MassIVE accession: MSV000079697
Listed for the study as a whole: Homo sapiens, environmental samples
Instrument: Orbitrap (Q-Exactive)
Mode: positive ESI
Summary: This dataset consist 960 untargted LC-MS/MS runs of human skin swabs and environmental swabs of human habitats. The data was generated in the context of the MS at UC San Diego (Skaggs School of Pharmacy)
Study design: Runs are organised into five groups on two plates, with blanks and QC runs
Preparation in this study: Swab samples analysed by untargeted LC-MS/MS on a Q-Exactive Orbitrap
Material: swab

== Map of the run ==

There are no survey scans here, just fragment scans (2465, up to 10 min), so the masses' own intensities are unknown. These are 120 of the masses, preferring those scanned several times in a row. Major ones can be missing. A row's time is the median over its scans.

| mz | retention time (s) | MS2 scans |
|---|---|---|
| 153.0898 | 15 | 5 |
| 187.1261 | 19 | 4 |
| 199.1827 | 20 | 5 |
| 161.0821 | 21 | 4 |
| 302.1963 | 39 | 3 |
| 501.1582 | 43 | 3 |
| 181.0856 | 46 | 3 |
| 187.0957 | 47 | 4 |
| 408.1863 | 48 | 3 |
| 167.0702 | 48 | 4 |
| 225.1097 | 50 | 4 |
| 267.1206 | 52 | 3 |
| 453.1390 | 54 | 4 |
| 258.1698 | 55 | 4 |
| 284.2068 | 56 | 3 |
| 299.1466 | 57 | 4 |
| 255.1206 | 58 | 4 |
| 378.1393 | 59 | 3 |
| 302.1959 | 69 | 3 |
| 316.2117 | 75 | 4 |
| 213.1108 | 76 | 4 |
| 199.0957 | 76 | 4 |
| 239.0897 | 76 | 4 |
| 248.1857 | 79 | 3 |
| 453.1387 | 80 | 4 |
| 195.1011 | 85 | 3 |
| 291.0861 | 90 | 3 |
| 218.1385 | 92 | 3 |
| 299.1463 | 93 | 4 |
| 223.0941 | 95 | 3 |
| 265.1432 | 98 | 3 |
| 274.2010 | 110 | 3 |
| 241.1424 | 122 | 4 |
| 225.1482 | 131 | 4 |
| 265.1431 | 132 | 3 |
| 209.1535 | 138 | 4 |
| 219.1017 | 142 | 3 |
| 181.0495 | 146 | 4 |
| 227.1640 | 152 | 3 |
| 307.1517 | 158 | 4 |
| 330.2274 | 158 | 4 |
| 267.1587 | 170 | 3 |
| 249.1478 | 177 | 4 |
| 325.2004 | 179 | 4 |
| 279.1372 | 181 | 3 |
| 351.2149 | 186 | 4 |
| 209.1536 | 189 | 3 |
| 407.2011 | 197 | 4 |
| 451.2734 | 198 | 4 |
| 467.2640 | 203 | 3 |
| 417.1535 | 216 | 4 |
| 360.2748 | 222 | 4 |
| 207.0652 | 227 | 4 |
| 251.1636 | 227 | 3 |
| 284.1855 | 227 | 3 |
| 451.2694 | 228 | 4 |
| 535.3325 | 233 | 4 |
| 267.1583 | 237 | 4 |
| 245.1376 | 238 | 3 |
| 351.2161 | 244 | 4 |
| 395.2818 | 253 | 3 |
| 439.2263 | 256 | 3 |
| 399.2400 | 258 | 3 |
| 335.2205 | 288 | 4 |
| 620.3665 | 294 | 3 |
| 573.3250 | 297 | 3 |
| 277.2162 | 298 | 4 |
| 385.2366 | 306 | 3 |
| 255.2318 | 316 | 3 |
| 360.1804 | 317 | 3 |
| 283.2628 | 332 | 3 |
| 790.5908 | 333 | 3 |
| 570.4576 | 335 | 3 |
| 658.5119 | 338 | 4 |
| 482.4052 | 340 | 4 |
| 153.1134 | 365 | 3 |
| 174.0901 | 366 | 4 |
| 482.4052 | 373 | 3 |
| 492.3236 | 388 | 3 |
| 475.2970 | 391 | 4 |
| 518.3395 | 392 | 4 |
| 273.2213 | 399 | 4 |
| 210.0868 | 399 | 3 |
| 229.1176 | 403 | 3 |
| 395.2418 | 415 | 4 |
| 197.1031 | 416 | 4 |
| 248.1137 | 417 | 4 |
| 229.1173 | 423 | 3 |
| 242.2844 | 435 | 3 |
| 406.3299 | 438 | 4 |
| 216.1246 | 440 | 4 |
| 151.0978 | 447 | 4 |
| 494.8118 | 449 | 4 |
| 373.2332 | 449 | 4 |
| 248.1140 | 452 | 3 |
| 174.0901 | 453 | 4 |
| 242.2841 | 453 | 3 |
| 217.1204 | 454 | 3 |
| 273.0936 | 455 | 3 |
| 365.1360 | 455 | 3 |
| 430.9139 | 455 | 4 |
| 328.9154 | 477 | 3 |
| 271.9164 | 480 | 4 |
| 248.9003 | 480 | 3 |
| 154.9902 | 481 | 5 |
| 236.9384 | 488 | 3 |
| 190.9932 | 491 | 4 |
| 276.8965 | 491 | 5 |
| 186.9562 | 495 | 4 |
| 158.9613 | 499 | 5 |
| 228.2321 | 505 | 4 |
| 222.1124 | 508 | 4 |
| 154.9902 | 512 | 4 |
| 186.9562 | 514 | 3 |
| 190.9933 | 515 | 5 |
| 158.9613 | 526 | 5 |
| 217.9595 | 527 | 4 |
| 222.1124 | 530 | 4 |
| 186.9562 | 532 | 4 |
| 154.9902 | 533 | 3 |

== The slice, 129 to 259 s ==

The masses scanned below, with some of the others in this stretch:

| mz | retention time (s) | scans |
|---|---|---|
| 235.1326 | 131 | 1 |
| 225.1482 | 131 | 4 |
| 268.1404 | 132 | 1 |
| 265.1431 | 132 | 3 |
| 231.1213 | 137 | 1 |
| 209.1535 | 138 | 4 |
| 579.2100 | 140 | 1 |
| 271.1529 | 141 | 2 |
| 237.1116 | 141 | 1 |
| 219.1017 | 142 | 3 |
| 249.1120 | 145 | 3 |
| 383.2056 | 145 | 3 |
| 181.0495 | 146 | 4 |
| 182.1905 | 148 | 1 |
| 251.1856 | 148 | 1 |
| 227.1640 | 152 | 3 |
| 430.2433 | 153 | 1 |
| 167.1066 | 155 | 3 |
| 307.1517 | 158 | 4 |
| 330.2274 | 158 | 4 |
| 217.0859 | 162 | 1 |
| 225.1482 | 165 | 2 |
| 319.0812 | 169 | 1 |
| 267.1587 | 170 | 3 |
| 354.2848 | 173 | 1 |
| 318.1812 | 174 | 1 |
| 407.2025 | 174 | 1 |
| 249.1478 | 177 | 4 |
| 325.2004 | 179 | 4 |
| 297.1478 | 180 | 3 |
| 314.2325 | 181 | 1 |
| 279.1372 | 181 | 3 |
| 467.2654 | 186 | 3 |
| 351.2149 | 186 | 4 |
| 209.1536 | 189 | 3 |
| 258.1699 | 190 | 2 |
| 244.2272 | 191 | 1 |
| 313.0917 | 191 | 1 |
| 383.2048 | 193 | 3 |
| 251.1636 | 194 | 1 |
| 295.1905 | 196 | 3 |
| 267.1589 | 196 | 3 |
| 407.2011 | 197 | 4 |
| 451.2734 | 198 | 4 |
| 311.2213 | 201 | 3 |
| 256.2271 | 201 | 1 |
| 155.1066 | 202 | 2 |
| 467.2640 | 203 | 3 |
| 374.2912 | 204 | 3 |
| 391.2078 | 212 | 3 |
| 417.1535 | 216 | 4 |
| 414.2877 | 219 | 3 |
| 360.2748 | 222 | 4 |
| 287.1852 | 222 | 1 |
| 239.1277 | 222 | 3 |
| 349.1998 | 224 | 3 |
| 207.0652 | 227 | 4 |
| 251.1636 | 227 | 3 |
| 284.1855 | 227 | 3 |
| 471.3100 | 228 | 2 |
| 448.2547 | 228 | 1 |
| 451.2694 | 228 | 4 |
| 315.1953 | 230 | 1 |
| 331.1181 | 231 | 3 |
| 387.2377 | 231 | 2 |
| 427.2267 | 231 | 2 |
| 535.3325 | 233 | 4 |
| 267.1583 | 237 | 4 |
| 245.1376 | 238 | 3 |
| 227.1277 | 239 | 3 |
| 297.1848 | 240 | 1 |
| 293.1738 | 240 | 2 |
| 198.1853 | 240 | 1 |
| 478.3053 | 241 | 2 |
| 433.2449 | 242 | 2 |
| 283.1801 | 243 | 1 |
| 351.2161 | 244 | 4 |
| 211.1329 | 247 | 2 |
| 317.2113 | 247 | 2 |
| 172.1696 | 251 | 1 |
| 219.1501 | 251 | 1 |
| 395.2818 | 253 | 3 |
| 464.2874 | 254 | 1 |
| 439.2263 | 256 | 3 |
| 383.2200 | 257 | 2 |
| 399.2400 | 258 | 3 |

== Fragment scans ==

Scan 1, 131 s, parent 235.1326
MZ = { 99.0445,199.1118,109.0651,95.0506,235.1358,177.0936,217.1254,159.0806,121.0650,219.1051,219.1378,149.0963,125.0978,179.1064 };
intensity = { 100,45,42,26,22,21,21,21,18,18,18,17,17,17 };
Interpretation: Likely formula C14H18O3 ([M+H]+, ion C14H19O3+).
Peak assignments:
- 99.0445 C5H7O2+
- 109.0651 C7H9O+
- 121.0650 C8H9O+
- 159.0806 C11H11O+ loss of C3H8O2
- 179.1064 C11H15O2+ loss of C3H4O
- 199.1118 C14H15O+ loss of 2 H2O
- 235.1358 C14H19O3+ precursor

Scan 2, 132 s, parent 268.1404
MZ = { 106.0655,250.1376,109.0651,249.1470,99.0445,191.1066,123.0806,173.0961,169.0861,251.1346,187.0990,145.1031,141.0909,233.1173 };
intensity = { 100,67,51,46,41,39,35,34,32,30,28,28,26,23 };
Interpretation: Low-mass fragments fit 109.0651 C7H9O+, 106.0655 C7H8N+.

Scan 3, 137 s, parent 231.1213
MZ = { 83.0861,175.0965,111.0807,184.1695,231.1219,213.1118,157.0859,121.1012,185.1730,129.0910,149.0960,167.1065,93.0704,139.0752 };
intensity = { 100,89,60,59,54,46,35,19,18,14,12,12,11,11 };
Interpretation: Likely formula C11H18O5 ([M+H]+, ion C11H19O5+).
Peak assignments:
- 83.0861 C6H11+
- 93.0704 C7H9+
- 111.0807 C7H11O+
- 129.0910 C7H13O2+
- 139.0752 C8H11O2+ loss of C3H8O3
- 157.0859 C8H13O3+ loss of C3H6O2
- 167.1065 C10H15O2+ loss of CH2O2 + H2O
- 175.0965 C8H15O4+ loss of C3H4O
- 213.1118 C11H17O4+ loss of H2O
- 231.1219 C11H19O5+ precursor
Chance of each structure for C11H18O5 [M+H]+:
- 8-(oxiran-2-ylmethoxy)-8-oxooctanoic acid, O=C(O)CCCCCCC(=O)OCC1CO1, p=23%
- not listed, p=77%

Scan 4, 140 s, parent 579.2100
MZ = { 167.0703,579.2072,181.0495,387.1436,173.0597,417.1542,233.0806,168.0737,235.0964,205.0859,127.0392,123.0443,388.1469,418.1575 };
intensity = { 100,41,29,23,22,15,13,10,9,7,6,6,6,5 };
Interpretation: Ion formula C28H35O13+; adduct and structure open. Class: Lignan glycosides.
Peak assignments:
- 123.0443 C7H7O2+
- 127.0392 C6H7O3+
- 167.0703 C9H11O3+
- 173.0597 C11H9O2+
- 181.0495 C9H9O4+
- 205.0859 C12H13O3+
- 233.0806 C13H13O4+
- 235.0964 C13H15O4+
- 387.1436 C21H23O7+
- 417.1542 C22H25O8+
- 579.2072 C28H35O13+ precursor
Chance of each structure for C28H36O14 [M+H-H2O]+:
- COc1cc(C2OCC3(OC4OC(CO)C(O)C(O)C4O)C(c4cc(OC)c(O)c(OC)c4)OCC23)cc(OC)c1O, p=15%
- not listed, p=85%

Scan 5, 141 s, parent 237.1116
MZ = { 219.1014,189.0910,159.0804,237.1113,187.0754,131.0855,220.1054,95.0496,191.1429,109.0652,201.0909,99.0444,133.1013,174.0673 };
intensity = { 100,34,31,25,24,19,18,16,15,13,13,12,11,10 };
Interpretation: Ion formula C13H17O4+; adduct and structure open.
Peak assignments:
- 95.0496 C6H7O+
- 99.0444 C5H7O2+
- 109.0652 C7H9O+
- 131.0855 C10H11+
- 159.0804 C11H11O+ loss of C2H6O3
- 174.0673 C11H10O2+•
- 187.0754 C12H11O2+
- 189.0910 C12H13O2+ loss of CH4O2
- 201.0909 C13H13O2+ loss of 2 H2O
- 219.1014 C13H15O3+ loss of H2O
- 237.1113 C13H17O4+ precursor

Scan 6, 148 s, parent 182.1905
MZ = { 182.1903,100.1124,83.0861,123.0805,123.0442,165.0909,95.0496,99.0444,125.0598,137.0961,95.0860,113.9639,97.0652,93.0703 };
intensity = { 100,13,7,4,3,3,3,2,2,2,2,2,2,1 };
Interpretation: Ion formula C12H24N+; adduct and structure open.
Peak assignments:
- 83.0861 C6H11+ loss of C6H13N
- 93.0703 C7H9+
- 95.0860 C7H11+ loss of C5H13N
- 100.1124 C6H14N+ loss of C6H10
- 182.1903 C12H24N+ precursor

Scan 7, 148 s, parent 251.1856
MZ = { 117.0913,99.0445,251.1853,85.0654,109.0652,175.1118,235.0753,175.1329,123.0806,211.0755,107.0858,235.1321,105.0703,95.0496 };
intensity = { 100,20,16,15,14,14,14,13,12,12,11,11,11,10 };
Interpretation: Likely formula C12H26O5 ([M+H]+, ion C12H27O5+). Class: Organooxygen compounds.
Peak assignments:
- 85.0654 C5H9O+
- 95.0496 C6H7O+
- 99.0445 C5H7O2+
- 105.0703 C8H9+
- 107.0858 C8H11+
- 109.0652 C7H9O+
- 117.0913 C6H13O2+
- 175.1329 C9H19O3+ loss of C3H8O2
- 251.1853 C12H27O5+ precursor

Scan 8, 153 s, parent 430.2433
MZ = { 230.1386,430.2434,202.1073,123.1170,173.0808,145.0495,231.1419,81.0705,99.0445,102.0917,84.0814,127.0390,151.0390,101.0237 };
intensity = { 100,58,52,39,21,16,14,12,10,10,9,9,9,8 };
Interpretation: Likely formula C21H35NO8 ([M+H]+, ion C21H36NO8+).
Peak assignments:
- 81.0705 C6H9+
- 84.0814 C5H10N+
- 99.0445 C5H7O2+
- 101.0237 C4H5O3+
- 102.0917 C5H12NO+
- 123.1170 C9H15+
- 127.0390 C6H7O3+
- 145.0495 C6H9O4+
- 151.0390 C8H7O3+
- 173.0808 C8H13O4+
- 202.1073 C9H16NO4+
- 230.1386 C11H20NO4+
- 430.2434 C21H36NO8+ precursor
Chance of each structure for C21H35NO8 [M+H]+:
- CCOC(=O)CCC(=O)OCCN1C(C)(C)CC(OC(=O)CCC(=O)O)CC1(C)C (in silico), p=20%
- not listed, p=80%

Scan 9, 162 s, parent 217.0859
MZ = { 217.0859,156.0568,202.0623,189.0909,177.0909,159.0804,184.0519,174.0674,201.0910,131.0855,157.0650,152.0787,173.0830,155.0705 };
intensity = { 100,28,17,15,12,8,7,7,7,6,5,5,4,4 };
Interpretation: Ion formula C13H13O3+; adduct and structure open.
Peak assignments:
- 131.0855 C10H11+ loss of C3H2O3
- 156.0568 C11H8O+•
- 157.0650 C11H9O+ loss of C2H4O2
- 159.0804 C11H11O+ loss of C2H2O2
- 174.0674 C11H10O2+•
- 184.0519 C12H8O2+•
- 189.0909 C12H13O2+ loss of CO
- 202.0623 C12H10O3+•
- 217.0859 C13H13O3+ precursor

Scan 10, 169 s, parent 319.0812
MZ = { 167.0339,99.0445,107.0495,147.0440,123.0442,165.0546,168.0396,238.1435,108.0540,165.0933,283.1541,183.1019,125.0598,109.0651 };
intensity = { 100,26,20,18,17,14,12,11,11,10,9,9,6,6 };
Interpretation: Likely formula C16H14O7 ([M+H]+, ion C16H15O7+). Class: Flavonoids.
Peak assignments:
- 99.0445 C5H7O2+
- 107.0495 C7H7O+
- 109.0651 C7H9O+
- 123.0442 C7H7O2+
- 125.0598 C7H9O2+
- 147.0440 C9H7O2+
- 165.0546 C9H9O3+
- 167.0339 C8H7O4+
Chance of each structure for C16H14O7 [M+H]+:
- O=Cc1c(O)cc(O)c2c1OC(c1ccc(O)c(O)c1)C(O)C2, p=9%
- O=Cc1c(O)cc2c(c1O)CC(O)C(c1ccc(O)c(O)c1)O2, p=8%
- not listed, p=83%

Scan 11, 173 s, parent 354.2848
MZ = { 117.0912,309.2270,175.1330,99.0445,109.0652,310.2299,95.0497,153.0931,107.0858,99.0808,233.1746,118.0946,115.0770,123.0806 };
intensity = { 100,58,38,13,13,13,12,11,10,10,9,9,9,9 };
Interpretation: Likely formula C17H36O6 ([M+NH4]+, ion C17H40NO6+).
Peak assignments:
- 95.0497 C6H7O+
- 99.0445 C5H7O2+
- 99.0808 C6H11O+
- 107.0858 C8H11+
- 109.0652 C7H9O+
- 117.0912 C6H13O2+
- 175.1330 C9H19O3+
- 309.2270 C15H33O6+ loss of C2H7N
Chance of each structure for C17H36O6 [M+NH4]+:
- CCOCC(C)OCC(C)OCC(C)OCC(C)OCC(C)O, p=17%
- CCOC(C)COC(C)COC(C)COC(C)COC(C)CO, p=5%
- not listed, p=78%

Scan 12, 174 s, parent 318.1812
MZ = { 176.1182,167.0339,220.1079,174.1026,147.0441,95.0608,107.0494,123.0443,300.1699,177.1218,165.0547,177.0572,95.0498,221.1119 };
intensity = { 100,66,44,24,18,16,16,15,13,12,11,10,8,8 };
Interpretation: Low-mass fragments fit 174.1026 C10H12N3+, 123.0443 C7H7O2+, 107.0494 C7H7O+, 95.0608 C5H7N2+, 95.0498 C6H7O+.

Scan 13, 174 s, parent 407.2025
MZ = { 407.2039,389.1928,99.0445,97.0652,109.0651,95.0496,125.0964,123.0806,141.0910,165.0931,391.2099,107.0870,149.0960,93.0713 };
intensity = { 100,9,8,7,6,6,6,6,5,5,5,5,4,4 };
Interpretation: Likely formula C20H32O7 ([M+Na]+, ion C20H32NaO7+). A better scan would help confirm this.
Peak assignments:
- 95.0496 C6H7O+
- 97.0652 C6H9O+
- 99.0445 C5H7O2+
- 109.0651 C7H9O+
- 141.0910 C8H13O2+
- 389.1928 C20H30NaO6+ loss of H2O
- 407.2039 C20H32NaO7+ precursor

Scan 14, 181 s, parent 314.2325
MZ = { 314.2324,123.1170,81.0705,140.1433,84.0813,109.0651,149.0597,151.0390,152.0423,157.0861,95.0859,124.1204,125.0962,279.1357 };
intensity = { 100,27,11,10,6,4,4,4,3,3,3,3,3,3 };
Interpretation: Best ion formula, uncertain: C17H32NO4+.
Peak assignments:
- 81.0705 C6H9+
- 84.0813 C5H10N+
- 95.0859 C7H11+
- 109.0651 C7H9O+
- 123.1170 C9H15+
- 140.1433 C9H18N+
- 149.0597 C9H9O2+
- 151.0390 C8H7O3+
- 157.0861 C8H13O3+
- 314.2324 C17H32NO4+ precursor

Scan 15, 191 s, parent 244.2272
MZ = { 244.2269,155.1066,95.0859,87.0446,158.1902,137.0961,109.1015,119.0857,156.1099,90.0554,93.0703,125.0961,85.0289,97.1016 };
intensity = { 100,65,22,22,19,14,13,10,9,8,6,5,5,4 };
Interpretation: Ion formula C14H30NO2+; adduct and structure open.
Peak assignments:
- 85.0289 C4H5O2+
- 87.0446 C4H7O2+
- 90.0554 C3H8NO2+
- 93.0703 C7H9+
- 95.0859 C7H11+
- 97.1016 C7H13+
- 109.1015 C8H13+
- 119.0857 C9H11+
- 158.1902 C10H24N+ loss of C4H6O2
- 244.2269 C14H30NO2+ precursor

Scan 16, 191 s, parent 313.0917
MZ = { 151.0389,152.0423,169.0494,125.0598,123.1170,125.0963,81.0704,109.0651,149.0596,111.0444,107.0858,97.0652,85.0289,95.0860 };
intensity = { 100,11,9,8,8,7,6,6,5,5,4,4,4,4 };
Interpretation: Ion formula C14H17O8+; adduct and structure open.
Peak assignments:
- 81.0704 C6H9+
- 85.0289 C4H5O2+
- 95.0860 C7H11+
- 97.0652 C6H9O+
- 107.0858 C8H11+
- 109.0651 C7H9O+
- 111.0444 C6H7O2+
- 125.0598 C7H9O2+
- 149.0596 C9H9O2+
- 151.0389 C8H7O3+
- 169.0494 C8H9O4+

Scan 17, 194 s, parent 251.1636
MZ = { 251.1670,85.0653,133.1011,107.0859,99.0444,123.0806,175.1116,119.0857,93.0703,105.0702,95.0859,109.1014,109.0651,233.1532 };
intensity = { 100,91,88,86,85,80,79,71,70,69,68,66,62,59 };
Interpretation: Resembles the [M+H-H2O]+ spectrum of 5-hydroxyculmorin (CC1(C)C(O)CCC2(C)C3C(O)CC2(C)C(O)C31, m/z 237.1849); the precursor differs by +O -H2. That gives C15H23O3+. The link is tentative.
Peak assignments:
- 85.0653 C5H9O+
- 93.0703 C7H9+
- 95.0859 C7H11+
- 99.0444 C5H7O2+
- 105.0702 C8H9+
- 107.0859 C8H11+
- 109.0651 C7H9O+
- 109.1014 C8H13+
- 119.0857 C9H11+
- 175.1116 C12H15O+ loss of C3H8O2
- 233.1532 C15H21O2+ loss of H2O
- 251.1670 C15H23O3+ precursor

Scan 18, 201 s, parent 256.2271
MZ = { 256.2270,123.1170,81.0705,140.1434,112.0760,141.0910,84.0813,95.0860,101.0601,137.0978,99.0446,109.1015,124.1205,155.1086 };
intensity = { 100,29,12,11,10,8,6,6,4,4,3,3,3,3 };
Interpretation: Ion formula C15H30NO2+; adduct and structure open.
Peak assignments:
- 81.0705 C6H9+
- 84.0813 C5H10N+
- 95.0860 C7H11+
- 99.0446 C5H7O2+
- 101.0601 C5H9O2+
- 109.1015 C8H13+
- 112.0760 C6H10NO+
- 123.1170 C9H15+
- 140.1434 C9H18N+
- 141.0910 C8H13O2+
- 256.2270 C15H30NO2+ precursor

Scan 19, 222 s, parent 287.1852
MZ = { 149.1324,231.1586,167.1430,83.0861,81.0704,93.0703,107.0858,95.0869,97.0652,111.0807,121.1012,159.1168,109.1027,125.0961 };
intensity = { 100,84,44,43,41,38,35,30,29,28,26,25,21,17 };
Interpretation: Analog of Dodecanedioic acid (O=C(O)CCCCCCCCCCC(=O)O); mass difference +56.0262, +C3H4O. So [M+H]+ of C15H26O5. The link is tentative.
Peak assignments:
- 81.0704 C6H9+
- 83.0861 C6H11+
- 93.0703 C7H9+
- 97.0652 C6H9O+
- 107.0858 C8H11+
- 111.0807 C7H11O+
- 149.1324 C11H17+
- 159.1168 C12H15+
- 167.1430 C11H19O+
- 231.1586 C12H23O4+ loss of C3H4O

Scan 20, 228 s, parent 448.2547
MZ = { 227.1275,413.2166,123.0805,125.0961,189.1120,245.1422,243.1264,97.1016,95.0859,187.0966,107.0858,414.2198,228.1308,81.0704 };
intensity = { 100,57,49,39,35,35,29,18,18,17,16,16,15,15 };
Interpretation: Ion formula C21H38NO9+; adduct and structure open.
Peak assignments:
- 81.0704 C6H9+
- 95.0859 C7H11+
- 97.1016 C7H13+
- 107.0858 C8H11+
- 187.0966 C9H15O4+
- 189.1120 C9H17O4+
- 227.1275 C12H19O4+
- 243.1264 C15H17NO2+•
- 245.1422 C15H19NO2+•
- 413.2166 C21H33O8+ loss of H2O + NH3

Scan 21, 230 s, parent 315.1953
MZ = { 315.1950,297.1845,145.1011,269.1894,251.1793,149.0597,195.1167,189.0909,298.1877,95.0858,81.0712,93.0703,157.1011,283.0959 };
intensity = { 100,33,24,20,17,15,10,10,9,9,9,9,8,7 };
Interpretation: Ion formula C20H27O3+; adduct and structure open. Class: Prenol lipids.
Peak assignments:
- 93.0703 C7H9+
- 95.0858 C7H11+
- 145.1011 C11H13+
- 149.0597 C9H9O2+
- 157.1011 C12H13+
- 189.0909 C12H13O2+
- 195.1167 C15H15+
- 251.1793 C19H23+ loss of CH2O2 + H2O
- 269.1894 C19H25O+ loss of CH2O2
- 297.1845 C20H25O2+ loss of H2O
- 315.1950 C20H27O3+ precursor

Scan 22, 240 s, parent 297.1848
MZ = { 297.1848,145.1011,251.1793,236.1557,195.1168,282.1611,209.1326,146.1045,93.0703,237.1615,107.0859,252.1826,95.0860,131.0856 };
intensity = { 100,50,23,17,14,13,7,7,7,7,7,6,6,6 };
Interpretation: Ion formula C20H25O2+; adduct and structure open. Class: Prenol lipids.
Peak assignments:
- 93.0703 C7H9+
- 95.0860 C7H11+
- 107.0859 C8H11+
- 131.0856 C10H11+
- 145.1011 C11H13+
- 195.1168 C15H15+
- 209.1326 C16H17+ loss of C4H8O2
- 236.1557 C18H20+•
- 251.1793 C19H23+ loss of CH2O2
- 282.1611 C19H22O2+•
- 297.1848 C20H25O2+ precursor

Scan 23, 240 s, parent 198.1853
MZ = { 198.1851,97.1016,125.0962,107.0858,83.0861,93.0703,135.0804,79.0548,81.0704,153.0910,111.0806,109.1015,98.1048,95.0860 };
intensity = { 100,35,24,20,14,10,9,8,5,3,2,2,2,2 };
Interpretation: Ion formula C12H24NO+; adduct and structure open.
Peak assignments:
- 79.0548 C6H7+
- 81.0704 C6H9+
- 83.0861 C6H11+
- 93.0703 C7H9+
- 95.0860 C7H11+
- 97.1016 C7H13+
- 107.0858 C8H11+
- 109.1015 C8H13+ loss of C4H11NO
- 111.0806 C7H11O+ loss of C5H13N
- 198.1851 C12H24NO+ precursor

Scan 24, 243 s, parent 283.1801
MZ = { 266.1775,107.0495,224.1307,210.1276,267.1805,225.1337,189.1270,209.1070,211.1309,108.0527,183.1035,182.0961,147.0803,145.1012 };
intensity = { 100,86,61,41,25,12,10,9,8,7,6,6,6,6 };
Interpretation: Level 4: C18H22N2O | [M+H]+.
Peak assignments:
- 107.0495 C7H7O+
- 145.1012 C11H13+
- 147.0803 C10H11O+
- 182.0961 C13H12N+
- 189.1270 C13H17O+ loss of C5H6N2
- 209.1070 C14H13N2+ loss of C4H10O
- 210.1276 C15H16N+ loss of C3H7NO
- 224.1307 C15H16N2+•
- 266.1775 C18H22N2+•

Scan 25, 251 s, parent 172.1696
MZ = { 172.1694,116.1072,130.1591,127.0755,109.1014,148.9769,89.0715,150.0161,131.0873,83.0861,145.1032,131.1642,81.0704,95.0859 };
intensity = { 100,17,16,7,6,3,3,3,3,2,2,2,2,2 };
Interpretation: Likely formula C10H21NO ([M+H]+, ion C10H22NO+).
Peak assignments:
- 81.0704 C6H9+
- 83.0861 C6H11+ loss of C4H11NO
- 95.0859 C7H11+
- 109.1014 C8H13+
- 116.1072 C6H14NO+ loss of C4H8
- 130.1591 C8H20N+ loss of C2H2O
- 172.1694 C10H22NO+ precursor

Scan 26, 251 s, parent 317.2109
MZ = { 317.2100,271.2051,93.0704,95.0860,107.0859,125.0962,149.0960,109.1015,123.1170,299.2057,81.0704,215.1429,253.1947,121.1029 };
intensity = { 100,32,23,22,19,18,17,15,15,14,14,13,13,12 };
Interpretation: Best ion formula, uncertain: C20H29O3+.
Peak assignments:
- 81.0704 C6H9+
- 93.0704 C7H9+
- 95.0860 C7H11+
- 107.0859 C8H11+
- 109.1015 C8H13+
- 123.1170 C9H15+
- 215.1429 C15H19O+
- 253.1947 C19H25+ loss of CH2O2 + H2O
- 271.2051 C19H27O+ loss of CH2O2
- 317.2100 C20H29O3+ precursor

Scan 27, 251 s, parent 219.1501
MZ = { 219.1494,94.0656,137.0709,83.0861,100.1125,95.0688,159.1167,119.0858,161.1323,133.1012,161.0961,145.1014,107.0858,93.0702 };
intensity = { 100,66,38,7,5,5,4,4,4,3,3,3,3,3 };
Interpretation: [M+H]+ of C13H18N2O, probably 1-cyclohexyl-3-phenylurea, O=C(Nc1ccccc1)NC1CCCCC1. Class: Benzene and substituted derivatives.
Peak assignments:
- 83.0861 C6H11+
- 93.0702 C7H9+
- 94.0656 C6H8N+
- 100.1125 C6H14N+
- 107.0858 C8H11+
- 119.0858 C9H11+
- 137.0709 C7H9N2O+ loss of C6H10
- 145.1014 C11H13+ loss of C2H6N2O
- 159.1167 C12H15+ loss of CH4N2O
- 161.0961 C11H13O+ loss of C2H6N2
- 161.1323 C12H17+ loss of CH2N2O
- 219.1494 C13H19N2O+ precursor
Chance of each structure for C13H18N2O [M+H]+:
- 1-cyclohexyl-3-phenylurea, O=C(Nc1ccccc1)NC1CCCCC1, p=76%
- not listed, p=24%

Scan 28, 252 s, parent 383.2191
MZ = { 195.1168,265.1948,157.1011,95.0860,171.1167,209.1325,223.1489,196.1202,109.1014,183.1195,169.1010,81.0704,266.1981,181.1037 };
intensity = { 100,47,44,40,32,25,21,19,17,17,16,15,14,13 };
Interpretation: Ion formula C22H32NaO4+; adduct and structure open. This ion alone may not settle the call.
Peak assignments:
- 81.0704 C6H9+
- 95.0860 C7H11+
- 109.1014 C8H13+
- 157.1011 C12H13+
- 169.1010 C13H13+
- 171.1167 C13H15+
- 195.1168 C15H15+
- 209.1325 C16H17+
- 223.1489 C17H19+
- 265.1948 C20H25+

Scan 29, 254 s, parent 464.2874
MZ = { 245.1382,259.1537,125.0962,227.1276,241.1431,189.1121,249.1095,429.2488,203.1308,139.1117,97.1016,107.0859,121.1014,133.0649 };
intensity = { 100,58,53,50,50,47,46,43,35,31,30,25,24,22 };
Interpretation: Ion formula C22H42NO9+; adduct and structure open. Class: Glycerolipids.
Peak assignments:
- 97.1016 C7H13+
- 107.0859 C8H11+
- 133.0649 C9H9O+
- 139.1117 C9H15O+
- 189.1121 C9H17O4+
- 203.1308 C13H17NO+•
- 227.1276 C12H19O4+
- 241.1431 C13H21O4+
- 245.1382 C12H21O5+
- 259.1537 C13H23O5+
- 429.2488 C22H37O8+ loss of H2O + NH3

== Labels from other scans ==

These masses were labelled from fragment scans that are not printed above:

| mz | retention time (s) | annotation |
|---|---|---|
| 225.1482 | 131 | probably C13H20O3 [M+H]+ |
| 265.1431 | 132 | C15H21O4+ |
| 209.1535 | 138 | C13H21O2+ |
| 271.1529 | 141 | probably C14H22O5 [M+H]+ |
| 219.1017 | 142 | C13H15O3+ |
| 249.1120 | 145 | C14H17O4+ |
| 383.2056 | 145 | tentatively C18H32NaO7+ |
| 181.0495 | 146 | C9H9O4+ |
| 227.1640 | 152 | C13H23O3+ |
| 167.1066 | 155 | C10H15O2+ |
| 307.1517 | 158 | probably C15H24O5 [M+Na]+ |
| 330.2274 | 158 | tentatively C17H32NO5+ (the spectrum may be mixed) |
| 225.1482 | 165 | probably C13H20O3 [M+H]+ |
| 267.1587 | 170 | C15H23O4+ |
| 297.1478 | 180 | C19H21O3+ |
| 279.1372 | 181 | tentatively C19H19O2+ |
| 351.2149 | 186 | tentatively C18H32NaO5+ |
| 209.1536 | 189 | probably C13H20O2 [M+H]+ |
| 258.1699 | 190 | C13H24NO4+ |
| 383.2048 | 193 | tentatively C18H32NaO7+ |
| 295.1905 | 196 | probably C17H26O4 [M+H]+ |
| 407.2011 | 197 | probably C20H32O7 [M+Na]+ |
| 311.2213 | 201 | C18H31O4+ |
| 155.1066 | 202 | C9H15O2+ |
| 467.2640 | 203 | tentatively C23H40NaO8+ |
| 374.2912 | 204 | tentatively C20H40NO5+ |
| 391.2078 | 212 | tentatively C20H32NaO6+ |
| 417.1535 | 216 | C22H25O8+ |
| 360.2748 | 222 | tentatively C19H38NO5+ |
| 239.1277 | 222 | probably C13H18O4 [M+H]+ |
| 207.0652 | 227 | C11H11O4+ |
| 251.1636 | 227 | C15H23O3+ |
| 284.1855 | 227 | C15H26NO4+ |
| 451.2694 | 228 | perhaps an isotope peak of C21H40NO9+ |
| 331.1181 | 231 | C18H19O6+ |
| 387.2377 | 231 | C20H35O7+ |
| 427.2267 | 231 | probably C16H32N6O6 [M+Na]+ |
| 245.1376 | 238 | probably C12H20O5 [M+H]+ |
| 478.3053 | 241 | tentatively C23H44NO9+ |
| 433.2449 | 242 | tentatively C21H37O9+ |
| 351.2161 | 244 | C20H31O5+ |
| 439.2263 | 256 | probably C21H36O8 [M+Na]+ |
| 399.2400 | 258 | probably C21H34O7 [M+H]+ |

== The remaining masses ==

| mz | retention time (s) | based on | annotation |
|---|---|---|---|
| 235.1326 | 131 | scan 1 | probably C14H18O3 [M+H]+ |
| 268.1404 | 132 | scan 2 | unassigned |
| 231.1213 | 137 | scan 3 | probably C11H18O5 [M+H]+ |
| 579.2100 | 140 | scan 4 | C28H35O13+ |
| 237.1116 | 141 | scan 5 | C13H17O4+ |
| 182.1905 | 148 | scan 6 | C12H24N+ |
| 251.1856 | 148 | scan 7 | probably C12H26O5 [M+H]+ |
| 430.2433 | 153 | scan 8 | probably C21H35NO8 [M+H]+ |
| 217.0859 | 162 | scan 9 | C13H13O3+ |
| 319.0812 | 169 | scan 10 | probably C16H14O7 [M+H]+ |
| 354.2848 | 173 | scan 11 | probably C17H36O6 [M+NH4]+ |
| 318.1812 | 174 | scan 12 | unassigned |
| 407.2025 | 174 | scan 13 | probably C20H32O7 [M+Na]+ |
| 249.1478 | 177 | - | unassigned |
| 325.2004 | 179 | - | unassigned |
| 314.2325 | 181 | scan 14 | tentatively C17H32NO4+ |
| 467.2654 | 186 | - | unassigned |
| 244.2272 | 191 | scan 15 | C14H30NO2+ |
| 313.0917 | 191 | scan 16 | C14H17O8+ |
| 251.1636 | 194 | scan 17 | C15H23O3+ |
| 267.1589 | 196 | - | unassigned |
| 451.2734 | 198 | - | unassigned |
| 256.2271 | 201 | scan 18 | C15H30NO2+ |
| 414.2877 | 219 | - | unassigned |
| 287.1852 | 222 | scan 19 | probably C15H26O5 [M+H]+ |
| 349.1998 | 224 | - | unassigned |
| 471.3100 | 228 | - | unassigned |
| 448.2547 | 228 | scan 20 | C21H38NO9+ |
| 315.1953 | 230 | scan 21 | C20H27O3+ |
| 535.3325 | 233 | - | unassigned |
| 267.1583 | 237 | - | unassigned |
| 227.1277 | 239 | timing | probably [M+H-H2O]+ of the molecule that gives 245.1376 (C12H20O5) |
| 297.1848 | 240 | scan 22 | C20H25O2+ |
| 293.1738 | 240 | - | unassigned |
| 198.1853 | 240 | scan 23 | C12H24NO+ |
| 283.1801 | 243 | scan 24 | probably C18H22N2O [M+H]+ |
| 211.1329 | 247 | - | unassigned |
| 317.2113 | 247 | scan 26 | tentatively C20H29O3+ |
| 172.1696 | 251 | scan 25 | probably C10H21NO [M+H]+ |
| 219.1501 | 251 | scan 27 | likely 1-cyclohexyl-3-phenylurea, C13H18N2O [M+H]+ |
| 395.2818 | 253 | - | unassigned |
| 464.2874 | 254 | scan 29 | C22H42NO9+ |
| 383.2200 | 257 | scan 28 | probably C22H32NaO4+ |

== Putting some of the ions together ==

- At 238 s, 2 masses probably come from one molecule, C12H20O5: 245.1376 [M+H]+ and 227.1277 [M+H-H2O]+.